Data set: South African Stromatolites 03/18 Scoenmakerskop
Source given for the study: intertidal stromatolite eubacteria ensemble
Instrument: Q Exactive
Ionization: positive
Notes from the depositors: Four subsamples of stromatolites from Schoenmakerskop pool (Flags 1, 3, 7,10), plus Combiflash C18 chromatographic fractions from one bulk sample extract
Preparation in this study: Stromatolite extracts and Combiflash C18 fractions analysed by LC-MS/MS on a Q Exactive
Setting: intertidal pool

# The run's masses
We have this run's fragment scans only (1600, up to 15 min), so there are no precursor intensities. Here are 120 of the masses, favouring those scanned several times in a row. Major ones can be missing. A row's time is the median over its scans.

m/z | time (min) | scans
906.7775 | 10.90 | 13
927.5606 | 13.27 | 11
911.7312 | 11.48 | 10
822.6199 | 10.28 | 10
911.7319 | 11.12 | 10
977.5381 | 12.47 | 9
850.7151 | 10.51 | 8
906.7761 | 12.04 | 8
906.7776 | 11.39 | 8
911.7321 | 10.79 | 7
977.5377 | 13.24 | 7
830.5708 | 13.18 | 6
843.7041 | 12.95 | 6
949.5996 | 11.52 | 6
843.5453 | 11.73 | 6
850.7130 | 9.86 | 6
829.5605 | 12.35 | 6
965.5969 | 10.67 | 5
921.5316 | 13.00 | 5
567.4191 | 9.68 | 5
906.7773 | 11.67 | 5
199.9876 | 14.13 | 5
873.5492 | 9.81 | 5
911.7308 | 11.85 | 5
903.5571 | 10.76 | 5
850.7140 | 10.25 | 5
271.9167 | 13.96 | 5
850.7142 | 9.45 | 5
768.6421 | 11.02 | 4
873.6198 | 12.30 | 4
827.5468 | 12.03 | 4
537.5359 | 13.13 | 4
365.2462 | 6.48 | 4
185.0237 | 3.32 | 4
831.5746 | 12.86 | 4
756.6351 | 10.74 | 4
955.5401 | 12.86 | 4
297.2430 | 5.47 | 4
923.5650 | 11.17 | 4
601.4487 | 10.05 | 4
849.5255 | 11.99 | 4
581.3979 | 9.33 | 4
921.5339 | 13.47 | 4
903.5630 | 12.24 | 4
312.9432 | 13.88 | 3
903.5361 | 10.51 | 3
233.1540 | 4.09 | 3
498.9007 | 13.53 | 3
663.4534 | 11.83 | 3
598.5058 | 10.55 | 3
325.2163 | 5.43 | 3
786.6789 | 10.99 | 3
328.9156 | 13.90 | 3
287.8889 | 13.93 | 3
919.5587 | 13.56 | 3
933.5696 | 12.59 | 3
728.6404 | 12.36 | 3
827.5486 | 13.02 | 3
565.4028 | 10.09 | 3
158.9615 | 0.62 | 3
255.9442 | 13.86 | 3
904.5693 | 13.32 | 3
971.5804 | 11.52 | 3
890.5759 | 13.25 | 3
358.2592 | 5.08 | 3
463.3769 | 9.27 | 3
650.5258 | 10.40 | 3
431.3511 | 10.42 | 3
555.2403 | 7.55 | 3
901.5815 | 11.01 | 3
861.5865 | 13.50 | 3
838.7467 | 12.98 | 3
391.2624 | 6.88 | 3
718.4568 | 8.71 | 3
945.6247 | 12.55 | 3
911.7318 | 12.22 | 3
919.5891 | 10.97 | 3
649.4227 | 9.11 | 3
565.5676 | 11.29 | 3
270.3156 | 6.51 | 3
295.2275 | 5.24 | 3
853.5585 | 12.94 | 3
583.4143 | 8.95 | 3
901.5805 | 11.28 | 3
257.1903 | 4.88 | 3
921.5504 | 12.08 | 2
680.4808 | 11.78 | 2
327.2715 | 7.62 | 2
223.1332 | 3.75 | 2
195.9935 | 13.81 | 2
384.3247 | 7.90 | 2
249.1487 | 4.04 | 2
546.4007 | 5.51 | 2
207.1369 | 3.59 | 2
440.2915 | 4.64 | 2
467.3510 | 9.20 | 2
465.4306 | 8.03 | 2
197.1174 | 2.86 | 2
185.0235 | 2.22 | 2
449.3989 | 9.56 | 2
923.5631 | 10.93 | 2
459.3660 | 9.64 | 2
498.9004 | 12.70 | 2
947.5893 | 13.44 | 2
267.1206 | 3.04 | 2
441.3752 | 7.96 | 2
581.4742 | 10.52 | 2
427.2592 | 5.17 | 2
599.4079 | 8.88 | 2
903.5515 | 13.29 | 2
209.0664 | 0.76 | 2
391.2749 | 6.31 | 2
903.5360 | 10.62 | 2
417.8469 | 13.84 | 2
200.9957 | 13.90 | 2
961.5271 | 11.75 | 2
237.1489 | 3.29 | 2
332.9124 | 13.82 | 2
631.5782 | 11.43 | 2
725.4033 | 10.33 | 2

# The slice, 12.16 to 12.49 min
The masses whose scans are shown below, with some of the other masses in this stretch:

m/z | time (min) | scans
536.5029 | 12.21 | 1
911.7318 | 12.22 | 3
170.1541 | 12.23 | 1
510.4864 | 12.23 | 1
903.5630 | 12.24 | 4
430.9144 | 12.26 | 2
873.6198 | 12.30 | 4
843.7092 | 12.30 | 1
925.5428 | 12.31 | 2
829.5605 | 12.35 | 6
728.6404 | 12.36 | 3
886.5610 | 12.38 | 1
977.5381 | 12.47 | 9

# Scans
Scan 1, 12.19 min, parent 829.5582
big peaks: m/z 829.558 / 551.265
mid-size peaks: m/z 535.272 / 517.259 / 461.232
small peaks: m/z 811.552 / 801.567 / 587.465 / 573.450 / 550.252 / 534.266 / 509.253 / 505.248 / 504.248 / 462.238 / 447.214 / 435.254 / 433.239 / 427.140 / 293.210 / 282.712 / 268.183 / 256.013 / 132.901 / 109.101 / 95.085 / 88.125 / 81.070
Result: Fragments with one fitting formula: 95.085 C7H11+, 81.070 C6H9+. No confident formula. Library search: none.

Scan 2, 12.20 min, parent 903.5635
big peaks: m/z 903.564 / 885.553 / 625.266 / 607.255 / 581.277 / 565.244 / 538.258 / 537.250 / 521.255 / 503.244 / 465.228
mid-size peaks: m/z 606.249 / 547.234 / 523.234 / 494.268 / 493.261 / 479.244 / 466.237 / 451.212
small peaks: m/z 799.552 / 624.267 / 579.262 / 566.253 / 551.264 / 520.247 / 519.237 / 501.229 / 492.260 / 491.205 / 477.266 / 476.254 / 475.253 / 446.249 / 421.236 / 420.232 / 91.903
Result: Neutral losses: H2O to 885.553. Likely formula C55H74N4O7 ([M+H]+, ion C55H75N4O7+). Likely class: Tetrapyrroles and derivatives.
Candidates for C55H74N4O7 [M+H]+, with the chance of each: C=Cc1c(C)c2cc3nc(c4c5nc(cc6[nH]c(cc1[nH]2)c(C)c6CC)C(C)=C5C(=O)OC4(O)C(=O)OC)C(CCC(=O)OCC=C(C)CCCC(C)CCCC(C)CCCC(C)C)C3C: 0.42; not listed: 0.58

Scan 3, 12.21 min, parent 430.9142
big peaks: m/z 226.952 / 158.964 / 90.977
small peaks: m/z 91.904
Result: Likely salt cluster ion.

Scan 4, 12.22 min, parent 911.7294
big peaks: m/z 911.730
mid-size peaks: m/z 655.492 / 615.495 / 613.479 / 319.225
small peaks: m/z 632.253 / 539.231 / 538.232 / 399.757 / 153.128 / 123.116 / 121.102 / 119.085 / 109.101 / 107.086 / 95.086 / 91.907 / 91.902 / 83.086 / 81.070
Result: Best ion formula, uncertain: C55H100NaO8+.

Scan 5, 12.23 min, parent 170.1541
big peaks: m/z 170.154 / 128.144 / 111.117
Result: Likely formula C10H19NO ([M+H]+, ion C10H20NO+).

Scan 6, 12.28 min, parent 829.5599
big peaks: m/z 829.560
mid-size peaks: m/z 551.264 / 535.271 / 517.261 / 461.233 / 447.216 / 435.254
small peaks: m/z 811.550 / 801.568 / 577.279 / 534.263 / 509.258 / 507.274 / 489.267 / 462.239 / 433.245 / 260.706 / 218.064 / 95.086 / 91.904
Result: Neutral losses: H2O to 811.550. Fragments with one fitting formula: 95.086 C7H11+. No confident formula. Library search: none.

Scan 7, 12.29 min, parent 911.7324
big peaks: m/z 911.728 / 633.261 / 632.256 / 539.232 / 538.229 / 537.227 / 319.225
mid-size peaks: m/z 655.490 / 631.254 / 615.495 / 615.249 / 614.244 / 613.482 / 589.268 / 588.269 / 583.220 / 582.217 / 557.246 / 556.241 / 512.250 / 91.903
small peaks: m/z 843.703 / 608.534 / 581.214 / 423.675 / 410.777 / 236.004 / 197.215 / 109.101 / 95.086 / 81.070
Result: Best ion formula, uncertain: C55H100NaO8+. This scan alone may not settle the call. Some main peaks are unassigned, so the spectrum may be mixed.

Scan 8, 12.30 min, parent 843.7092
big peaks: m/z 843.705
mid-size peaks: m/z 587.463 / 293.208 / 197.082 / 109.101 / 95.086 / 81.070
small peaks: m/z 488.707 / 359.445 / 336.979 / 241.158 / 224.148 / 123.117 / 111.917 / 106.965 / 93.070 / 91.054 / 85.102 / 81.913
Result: Fragments with one fitting formula: 123.117 C9H15+, 109.101 C8H13+, 95.086 C7H11+, 91.054 C7H7+, 81.070 C6H9+. Often a marker: 91.054 (benzyl or tropylium); isomers are possible. No confident formula. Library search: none.

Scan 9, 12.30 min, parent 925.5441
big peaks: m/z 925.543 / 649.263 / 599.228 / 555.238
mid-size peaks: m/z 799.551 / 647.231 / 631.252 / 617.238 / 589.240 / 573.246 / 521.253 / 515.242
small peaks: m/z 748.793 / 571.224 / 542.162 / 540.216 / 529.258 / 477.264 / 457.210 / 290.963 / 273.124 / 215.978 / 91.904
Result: Elutes with scan 2, and the two masses fit one molecule, C55H74N4O7, as [M+H]+ there and [M+Na]+ here. That would make the ion C55H74N4NaO7+.

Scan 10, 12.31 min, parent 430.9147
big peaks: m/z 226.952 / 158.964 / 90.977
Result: Likely salt cluster ion.

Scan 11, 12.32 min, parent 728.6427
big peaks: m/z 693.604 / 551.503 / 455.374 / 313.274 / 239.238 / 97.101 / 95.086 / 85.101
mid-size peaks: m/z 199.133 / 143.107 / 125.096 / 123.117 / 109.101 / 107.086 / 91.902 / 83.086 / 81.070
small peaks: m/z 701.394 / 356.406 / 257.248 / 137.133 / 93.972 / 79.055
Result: Neutral losses: H2O + NH3 to 693.604. Best ion formula, uncertain: C43H86NO7+.

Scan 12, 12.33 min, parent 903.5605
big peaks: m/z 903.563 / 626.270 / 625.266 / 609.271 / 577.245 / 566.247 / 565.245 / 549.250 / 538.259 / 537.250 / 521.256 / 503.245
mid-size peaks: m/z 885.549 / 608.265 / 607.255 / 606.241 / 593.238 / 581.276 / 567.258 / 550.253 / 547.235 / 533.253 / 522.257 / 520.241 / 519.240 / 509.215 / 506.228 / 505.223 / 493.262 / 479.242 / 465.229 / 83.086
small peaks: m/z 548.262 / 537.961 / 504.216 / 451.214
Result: Neutral losses: H2O to 885.549. Likely formula C55H74N4O7 ([M+H]+, ion C55H75N4O7+). Likely class: Tetrapyrroles and derivatives. This scan alone may not settle the call.

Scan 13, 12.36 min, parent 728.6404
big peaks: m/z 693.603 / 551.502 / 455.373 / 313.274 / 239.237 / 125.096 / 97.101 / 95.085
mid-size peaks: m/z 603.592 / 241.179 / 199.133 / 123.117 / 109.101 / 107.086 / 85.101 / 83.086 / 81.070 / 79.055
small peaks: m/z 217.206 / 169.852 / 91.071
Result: Composition C43H86NO7+; not identified further.

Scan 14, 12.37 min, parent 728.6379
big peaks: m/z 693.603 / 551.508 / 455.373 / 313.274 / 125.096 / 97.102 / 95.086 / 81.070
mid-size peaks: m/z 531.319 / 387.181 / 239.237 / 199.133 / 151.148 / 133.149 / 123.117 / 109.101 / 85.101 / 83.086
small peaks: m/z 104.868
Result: Neutral losses: H2O + NH3 to 693.603. Best ion formula, uncertain: C43H86NO7+.

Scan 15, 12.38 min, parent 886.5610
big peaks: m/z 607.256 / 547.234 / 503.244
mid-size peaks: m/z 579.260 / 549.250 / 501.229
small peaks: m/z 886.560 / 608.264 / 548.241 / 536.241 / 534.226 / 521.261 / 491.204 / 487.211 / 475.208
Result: Best ion formula, uncertain: C55H73N4O6+. What was isolated is the M+1 isotope of that ion.

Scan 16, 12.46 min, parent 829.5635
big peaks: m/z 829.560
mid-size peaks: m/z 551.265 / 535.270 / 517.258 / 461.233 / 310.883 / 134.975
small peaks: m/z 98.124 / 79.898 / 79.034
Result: Best ion formula, uncertain: C53H73N4O4+. Another ion of the same compound would help confirm this.

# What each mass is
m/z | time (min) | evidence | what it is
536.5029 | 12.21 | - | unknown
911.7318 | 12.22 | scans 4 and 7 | tentatively C55H100NaO8+
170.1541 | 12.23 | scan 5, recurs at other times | probably C10H19NO [M+H]+ (perhaps background, or a peak's tail)
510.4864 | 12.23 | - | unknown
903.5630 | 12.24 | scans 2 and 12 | probably C55H74N4O7 [M+H]+
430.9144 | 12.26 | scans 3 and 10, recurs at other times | probably a salt cluster ion (perhaps background, or a peak's tail)
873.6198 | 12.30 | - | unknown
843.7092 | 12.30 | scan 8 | unknown
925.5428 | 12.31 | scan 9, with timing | probably [M+Na]+ of the molecule that gives 903.5630 (C55H74N4O7)
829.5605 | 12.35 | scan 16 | tentatively C53H73N4O4+
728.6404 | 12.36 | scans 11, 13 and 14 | tentatively C43H86NO7+
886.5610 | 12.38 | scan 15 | perhaps an isotope peak of C55H73N4O6+
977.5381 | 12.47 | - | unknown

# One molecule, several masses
- At 12.24 min, 2 masses probably come from one molecule, C55H74N4O7: 903.5630 [M+H]+ and 925.5428 [M+Na]+.